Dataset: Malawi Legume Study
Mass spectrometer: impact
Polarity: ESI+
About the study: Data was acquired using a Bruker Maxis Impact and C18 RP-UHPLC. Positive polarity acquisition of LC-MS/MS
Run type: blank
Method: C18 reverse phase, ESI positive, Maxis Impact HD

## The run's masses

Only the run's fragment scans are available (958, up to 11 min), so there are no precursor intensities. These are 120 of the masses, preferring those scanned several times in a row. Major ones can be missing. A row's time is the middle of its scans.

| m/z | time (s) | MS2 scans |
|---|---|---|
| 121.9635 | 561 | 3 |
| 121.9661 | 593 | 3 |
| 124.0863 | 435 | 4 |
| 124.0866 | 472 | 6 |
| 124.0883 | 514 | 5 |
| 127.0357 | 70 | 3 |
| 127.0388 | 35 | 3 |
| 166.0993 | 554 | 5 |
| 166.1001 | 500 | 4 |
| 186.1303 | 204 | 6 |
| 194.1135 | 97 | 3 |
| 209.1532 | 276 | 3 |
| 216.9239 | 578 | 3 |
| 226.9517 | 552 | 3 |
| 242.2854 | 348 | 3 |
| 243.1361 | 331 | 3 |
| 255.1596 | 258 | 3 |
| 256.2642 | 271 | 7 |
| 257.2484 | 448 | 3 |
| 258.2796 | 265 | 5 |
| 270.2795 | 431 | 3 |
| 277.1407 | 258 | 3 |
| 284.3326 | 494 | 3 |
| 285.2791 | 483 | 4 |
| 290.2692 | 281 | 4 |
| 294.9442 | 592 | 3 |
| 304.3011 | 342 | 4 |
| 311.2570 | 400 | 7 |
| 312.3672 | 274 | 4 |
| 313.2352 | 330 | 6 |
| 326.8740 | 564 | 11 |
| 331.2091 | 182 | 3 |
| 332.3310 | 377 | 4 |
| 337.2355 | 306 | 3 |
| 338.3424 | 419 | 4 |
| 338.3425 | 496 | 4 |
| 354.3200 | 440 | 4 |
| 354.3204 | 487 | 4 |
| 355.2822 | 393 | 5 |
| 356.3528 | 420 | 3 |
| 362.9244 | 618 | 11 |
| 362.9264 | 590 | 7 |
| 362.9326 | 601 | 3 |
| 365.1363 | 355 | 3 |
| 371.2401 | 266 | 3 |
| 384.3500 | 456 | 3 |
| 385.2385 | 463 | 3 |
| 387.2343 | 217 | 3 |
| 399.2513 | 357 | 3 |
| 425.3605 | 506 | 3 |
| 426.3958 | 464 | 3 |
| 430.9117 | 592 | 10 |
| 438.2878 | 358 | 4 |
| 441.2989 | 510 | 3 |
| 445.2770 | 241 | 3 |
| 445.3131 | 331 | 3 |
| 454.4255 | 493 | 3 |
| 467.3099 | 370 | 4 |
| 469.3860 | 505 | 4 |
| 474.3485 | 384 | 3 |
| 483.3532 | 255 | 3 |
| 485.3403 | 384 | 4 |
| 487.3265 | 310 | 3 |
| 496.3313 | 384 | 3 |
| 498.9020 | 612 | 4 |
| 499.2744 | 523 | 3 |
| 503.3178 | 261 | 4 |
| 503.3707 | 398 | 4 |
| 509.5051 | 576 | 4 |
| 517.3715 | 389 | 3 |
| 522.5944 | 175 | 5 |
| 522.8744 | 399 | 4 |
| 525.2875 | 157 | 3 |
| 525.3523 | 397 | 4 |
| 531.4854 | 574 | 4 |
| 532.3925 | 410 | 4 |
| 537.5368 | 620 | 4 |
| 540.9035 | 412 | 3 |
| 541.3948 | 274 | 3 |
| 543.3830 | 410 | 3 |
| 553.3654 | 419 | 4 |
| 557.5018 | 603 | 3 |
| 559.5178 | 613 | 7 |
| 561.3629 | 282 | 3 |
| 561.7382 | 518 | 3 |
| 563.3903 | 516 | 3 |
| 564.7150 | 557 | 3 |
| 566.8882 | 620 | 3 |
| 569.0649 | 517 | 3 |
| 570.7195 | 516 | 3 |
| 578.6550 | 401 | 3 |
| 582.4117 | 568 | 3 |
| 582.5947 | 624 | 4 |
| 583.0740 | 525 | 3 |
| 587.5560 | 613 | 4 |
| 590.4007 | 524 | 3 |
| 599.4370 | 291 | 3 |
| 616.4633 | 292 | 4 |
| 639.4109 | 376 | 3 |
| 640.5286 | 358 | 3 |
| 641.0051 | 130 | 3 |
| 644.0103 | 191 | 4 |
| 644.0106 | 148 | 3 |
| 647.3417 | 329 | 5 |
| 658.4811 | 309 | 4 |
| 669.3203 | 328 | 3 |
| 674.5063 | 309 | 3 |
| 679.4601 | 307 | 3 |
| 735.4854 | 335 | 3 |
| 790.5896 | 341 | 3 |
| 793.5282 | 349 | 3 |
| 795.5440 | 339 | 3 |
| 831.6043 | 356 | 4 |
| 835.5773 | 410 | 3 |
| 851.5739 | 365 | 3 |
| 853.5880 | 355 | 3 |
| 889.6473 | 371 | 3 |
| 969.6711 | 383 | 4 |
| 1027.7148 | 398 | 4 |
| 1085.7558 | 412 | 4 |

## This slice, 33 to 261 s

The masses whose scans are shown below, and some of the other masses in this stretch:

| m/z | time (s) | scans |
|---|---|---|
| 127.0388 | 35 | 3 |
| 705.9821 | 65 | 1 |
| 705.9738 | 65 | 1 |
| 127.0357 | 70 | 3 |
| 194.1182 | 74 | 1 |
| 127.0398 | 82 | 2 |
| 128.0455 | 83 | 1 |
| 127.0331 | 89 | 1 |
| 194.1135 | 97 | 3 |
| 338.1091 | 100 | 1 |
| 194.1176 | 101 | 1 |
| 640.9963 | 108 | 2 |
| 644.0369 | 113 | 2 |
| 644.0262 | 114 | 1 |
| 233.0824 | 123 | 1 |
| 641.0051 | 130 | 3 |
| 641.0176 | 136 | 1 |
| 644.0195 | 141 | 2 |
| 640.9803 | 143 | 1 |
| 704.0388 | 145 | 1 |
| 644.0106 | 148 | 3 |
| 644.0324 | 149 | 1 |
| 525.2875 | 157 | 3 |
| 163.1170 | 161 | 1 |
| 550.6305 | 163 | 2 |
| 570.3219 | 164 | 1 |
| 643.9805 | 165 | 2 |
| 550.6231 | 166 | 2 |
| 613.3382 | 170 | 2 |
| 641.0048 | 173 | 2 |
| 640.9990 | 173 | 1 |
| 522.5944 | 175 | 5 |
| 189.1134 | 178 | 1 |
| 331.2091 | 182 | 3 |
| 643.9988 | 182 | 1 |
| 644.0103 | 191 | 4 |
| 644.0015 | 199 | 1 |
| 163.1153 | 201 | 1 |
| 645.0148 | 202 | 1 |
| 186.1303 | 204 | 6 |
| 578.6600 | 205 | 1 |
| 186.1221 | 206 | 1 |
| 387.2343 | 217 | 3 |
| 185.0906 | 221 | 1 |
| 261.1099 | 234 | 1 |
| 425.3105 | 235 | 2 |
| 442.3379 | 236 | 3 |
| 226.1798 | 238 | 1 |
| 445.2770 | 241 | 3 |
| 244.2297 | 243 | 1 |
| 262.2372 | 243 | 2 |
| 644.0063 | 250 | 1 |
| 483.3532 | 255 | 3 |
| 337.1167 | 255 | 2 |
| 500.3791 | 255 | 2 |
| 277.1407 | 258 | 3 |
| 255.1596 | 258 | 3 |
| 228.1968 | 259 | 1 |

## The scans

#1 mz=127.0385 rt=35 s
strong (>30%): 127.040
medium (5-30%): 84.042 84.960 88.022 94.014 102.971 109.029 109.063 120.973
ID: Best ion formula, uncertain: C6H7O3+.

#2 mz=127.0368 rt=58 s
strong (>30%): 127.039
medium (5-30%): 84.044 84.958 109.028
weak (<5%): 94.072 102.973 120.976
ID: Reads as inorganic or metal-containing ion.

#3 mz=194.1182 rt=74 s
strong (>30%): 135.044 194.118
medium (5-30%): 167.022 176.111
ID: Composition C11H16NO2+; not identified further.
Assigned peaks: 135.044: C8H7O2+ (loss of C3H9N); 194.118: C11H16NO2+ precursor

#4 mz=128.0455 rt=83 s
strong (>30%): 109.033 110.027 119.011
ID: Best ion formula, uncertain: C4H6N3O2+.

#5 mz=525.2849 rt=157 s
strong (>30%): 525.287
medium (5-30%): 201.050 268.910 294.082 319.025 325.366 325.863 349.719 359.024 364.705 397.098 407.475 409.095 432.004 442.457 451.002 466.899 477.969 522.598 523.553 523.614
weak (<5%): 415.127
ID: Best ion formula, uncertain: C22H46NaO12+. Another ion of the same compound would help confirm this.

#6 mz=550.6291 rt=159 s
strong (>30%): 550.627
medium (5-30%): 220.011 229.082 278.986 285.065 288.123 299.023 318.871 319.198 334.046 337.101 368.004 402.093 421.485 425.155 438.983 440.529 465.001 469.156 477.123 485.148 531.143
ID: Best ion formula, uncertain: C38H80N+.

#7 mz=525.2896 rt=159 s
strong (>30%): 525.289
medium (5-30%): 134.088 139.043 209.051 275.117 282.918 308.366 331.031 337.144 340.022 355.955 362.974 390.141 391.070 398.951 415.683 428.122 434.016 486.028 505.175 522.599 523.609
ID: Best ion formula, uncertain: C22H46NaO12+. Another ion of the same compound would help confirm this.

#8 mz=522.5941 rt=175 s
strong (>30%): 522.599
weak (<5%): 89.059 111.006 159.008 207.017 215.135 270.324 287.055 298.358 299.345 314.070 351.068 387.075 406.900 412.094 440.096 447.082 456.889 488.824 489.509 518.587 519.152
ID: Best ion formula, uncertain: C36H76N+. A better scan would help confirm this.

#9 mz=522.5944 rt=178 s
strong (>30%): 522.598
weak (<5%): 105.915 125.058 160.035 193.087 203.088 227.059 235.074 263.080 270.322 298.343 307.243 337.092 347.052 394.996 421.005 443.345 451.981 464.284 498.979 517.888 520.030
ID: Best ion formula, uncertain: C36H76N+. A better scan would help confirm this.

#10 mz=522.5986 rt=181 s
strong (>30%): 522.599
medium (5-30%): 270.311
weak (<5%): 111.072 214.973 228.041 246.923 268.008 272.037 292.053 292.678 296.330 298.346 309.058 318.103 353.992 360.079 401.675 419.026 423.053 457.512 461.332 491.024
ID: Best ion formula, uncertain: C36H76N+.

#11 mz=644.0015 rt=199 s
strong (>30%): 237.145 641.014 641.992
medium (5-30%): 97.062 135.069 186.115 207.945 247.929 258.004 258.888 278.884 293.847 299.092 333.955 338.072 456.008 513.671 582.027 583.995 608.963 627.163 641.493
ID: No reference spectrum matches. No confident formula. Precursor loses H2O + NH3 to 608.963.

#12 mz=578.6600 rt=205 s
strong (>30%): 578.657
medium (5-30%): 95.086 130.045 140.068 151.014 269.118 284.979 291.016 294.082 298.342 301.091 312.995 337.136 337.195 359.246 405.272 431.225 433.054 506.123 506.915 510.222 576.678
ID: Best ion formula, uncertain: C40H84N+.

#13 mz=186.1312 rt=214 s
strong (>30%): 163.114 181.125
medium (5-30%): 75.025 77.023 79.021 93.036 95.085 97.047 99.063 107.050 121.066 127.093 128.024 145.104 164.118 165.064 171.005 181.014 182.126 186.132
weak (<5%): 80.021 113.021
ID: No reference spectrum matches. No confident formula. Fragments with one fitting formula: 95.085 C7H11+.

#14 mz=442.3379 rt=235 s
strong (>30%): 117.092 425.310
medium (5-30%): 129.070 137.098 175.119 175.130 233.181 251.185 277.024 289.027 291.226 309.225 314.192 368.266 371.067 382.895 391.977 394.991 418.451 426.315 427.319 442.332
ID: Best ion formula, uncertain: C21H48NO8+. Another ion of the same compound would help confirm this.
Assigned peaks: 117.092: C6H13O2+; 129.070: C10H9+; 251.185: C12H27O5+; 309.225: C15H33O6+; 368.266: C17H38NO7+ (loss of C4H10O); 425.310: C21H45O8+ (loss of NH3)

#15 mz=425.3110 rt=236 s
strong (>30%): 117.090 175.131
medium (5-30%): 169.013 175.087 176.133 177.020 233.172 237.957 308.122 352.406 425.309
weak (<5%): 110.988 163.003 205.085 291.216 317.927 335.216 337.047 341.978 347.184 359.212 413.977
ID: Composition C21H45O8+; not identified further. A better scan would help confirm this.

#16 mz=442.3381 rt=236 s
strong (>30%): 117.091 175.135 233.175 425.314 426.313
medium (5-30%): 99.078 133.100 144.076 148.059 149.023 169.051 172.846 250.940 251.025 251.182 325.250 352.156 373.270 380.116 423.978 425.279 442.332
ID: Best ion formula, uncertain: C21H48NO8+. Likely class: Organooxygen compounds.
Assigned peaks: 117.091: C6H13O2+; 133.100: C10H13+; 233.175: C12H25O4+; 425.314: C21H45O8+ (loss of NH3)

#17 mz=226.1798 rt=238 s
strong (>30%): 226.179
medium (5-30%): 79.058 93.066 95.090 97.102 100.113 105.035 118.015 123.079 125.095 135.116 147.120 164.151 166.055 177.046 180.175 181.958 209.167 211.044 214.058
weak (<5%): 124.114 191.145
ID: Likely formula C13H23NO2 ([M+H]+, ion C13H24NO2+).

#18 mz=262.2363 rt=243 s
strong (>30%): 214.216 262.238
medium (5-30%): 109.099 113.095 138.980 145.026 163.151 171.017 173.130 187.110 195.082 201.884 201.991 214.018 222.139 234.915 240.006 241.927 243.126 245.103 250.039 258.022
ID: Best ion formula, uncertain: C14H32NO3+. A better scan would help confirm this.

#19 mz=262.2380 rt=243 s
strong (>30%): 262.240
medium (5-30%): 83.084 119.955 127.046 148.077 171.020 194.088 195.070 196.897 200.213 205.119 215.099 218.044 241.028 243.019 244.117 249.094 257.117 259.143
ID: Best ion formula, uncertain: C14H32NO3+. A better scan would help confirm this.

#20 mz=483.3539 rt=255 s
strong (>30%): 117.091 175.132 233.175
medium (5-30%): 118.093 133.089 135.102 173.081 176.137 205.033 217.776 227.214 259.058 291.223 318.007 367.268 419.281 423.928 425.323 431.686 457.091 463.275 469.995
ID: [M+H]+ of C24H50O9, probably PPG (8), CC(O)COC(C)COC(C)COC(C)COC(C)COC(C)COC(C)COC(C)CO.
Candidates for C24H50O9 [M+H]+, with the chance of each: PPG (8), CC(O)COC(C)COC(C)COC(C)COC(C)COC(C)COC(C)COC(C)CO: 0.83; CC(O)COC(C)COC(C)COC(C)COCC(C)OCC(C)OCC(C)OCC(C)O: 0.04; none of these: 0.13
Assigned peaks: 117.091: C6H13O2+; 135.102: C6H15O3+; 173.081: C8H13O4+; 175.132: C9H19O3+; 233.175: C12H25O4+; 367.268: C18H39O7+

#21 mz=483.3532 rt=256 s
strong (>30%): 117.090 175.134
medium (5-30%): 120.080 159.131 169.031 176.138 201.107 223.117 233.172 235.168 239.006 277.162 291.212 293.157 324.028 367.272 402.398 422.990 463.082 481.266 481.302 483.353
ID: [M+H]+ of C24H50O9, probably PPG (8), CC(O)COC(C)COC(C)COC(C)COC(C)COC(C)COC(C)COC(C)CO.
Candidates for C24H50O9 [M+H]+, with the chance of each: PPG (8), CC(O)COC(C)COC(C)COC(C)COC(C)COC(C)COC(C)COC(C)CO: 0.83; CC(O)COC(C)COC(C)COC(C)COCC(C)OCC(C)OCC(C)OCC(C)O: 0.04; none of these: 0.13
Assigned peaks: 117.090: C6H13O2+; 175.134: C9H19O3+; 223.117: C9H19O6+; 235.168: C15H23O2+; 483.353: C24H51O9+ precursor

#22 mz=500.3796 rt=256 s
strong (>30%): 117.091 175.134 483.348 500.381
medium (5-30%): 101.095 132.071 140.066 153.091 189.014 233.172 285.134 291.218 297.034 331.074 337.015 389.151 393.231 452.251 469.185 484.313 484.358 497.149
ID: Comes out with scan 20, and the two masses fit one molecule, C24H50O9, as [M+H]+ there and [M+NH4]+ here. Tentatively PPG (8), CC(O)COC(C)COC(C)COC(C)COC(C)COC(C)COC(C)COC(C)CO or a related isomer (C24H50O9, [M+NH4]+).

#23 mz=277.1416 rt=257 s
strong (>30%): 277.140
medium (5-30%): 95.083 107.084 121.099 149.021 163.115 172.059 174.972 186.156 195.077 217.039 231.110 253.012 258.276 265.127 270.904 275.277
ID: Best ion formula, uncertain: C14H22NaO4+. Another ion of the same compound would help confirm this.

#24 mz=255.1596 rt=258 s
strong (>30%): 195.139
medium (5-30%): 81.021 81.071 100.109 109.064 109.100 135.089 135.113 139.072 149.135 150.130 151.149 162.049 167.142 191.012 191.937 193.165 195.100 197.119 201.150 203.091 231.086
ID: Best ion formula, uncertain: C14H23O4+.
Assigned peaks: 81.071: C6H9+; 109.064: C7H9O+; 151.149: C11H19+; 167.142: C11H19O+ (loss of C3H4O3); 195.139: C12H19O2+ (loss of C2H4O2); 201.150: C11H21O3+ (loss of C3H2O)

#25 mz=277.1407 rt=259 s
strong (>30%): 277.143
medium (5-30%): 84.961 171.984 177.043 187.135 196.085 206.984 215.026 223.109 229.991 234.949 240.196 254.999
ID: Best ion formula, uncertain: C14H22NaO4+. Another ion of the same compound would help confirm this.

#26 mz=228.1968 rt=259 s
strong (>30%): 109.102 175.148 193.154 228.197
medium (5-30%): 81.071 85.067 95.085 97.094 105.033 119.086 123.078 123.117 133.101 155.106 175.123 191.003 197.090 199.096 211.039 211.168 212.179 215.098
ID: Composition C13H26NO2+; not identified further.

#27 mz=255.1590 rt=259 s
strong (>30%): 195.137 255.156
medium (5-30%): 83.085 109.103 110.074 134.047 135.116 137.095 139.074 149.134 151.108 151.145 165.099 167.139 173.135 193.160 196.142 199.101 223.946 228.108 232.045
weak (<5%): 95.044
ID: Best ion formula, uncertain: C14H23O4+.
Assigned peaks: 83.085: C6H11+; 135.116: C10H15+; 137.095: C9H13O+; 139.074: C8H11O2+; 193.160: C13H21O+ (loss of CH2O3); 195.137: C12H19O2+ (loss of C2H4O2)

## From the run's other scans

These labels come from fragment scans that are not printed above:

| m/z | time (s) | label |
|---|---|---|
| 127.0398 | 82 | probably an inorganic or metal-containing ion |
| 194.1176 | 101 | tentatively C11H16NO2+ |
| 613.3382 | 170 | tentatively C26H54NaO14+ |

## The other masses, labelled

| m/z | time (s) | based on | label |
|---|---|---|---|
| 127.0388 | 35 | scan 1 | tentatively C6H7O3+ |
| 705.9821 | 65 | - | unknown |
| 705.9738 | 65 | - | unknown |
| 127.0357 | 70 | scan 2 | probably an inorganic or metal-containing ion |
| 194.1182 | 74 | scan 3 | C11H16NO2+ |
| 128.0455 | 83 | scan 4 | tentatively C4H6N3O2+ |
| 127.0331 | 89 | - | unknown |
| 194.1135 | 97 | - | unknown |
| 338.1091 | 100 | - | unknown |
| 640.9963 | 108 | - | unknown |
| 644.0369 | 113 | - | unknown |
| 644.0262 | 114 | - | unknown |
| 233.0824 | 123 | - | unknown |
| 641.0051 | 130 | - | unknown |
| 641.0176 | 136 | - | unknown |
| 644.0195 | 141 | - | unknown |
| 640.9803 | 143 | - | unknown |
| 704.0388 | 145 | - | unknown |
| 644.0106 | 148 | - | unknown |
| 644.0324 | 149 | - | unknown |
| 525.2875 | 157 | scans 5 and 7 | tentatively C22H46NaO12+ |
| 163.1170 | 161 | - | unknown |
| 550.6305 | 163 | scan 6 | tentatively C38H80N+ |
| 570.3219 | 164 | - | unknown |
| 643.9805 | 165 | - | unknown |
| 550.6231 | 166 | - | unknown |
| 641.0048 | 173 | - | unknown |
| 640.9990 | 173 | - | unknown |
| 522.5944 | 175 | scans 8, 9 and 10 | tentatively C36H76N+ |
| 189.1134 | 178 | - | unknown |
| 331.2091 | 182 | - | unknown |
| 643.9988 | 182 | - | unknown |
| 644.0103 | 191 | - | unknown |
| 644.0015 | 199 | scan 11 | unknown |
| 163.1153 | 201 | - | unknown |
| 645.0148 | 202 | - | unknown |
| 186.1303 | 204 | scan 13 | unknown |
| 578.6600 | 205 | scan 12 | tentatively C40H84N+ |
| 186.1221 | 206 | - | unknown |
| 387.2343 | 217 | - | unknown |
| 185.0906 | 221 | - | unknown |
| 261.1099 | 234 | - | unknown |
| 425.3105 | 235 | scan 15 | probably C21H45O8+ |
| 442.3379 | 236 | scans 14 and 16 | tentatively C21H48NO8+ |
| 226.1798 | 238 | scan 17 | probably C13H23NO2 [M+H]+ |
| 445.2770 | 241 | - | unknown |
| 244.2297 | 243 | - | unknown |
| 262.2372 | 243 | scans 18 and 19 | tentatively C14H32NO3+ |
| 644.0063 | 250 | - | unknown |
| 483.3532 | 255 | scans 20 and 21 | likely PPG (8), C24H50O9 [M+H]+, usually a lab contaminant |
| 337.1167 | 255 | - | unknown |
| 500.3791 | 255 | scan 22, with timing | probably [M+NH4]+ of the molecule that gives 483.3532 (likely PPG (8)), usually a lab contaminant |
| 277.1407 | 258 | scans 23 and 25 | tentatively C14H22NaO4+ |
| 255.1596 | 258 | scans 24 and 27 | tentatively C14H23O4+ |
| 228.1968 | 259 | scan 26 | probably C13H26NO2+ |

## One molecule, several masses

- At 255 s, 2 masses probably come from one molecule, likely PPG (8) (C24H50O9), usually a lab contaminant: 483.3532 [M+H]+ and 500.3791 [M+NH4]+.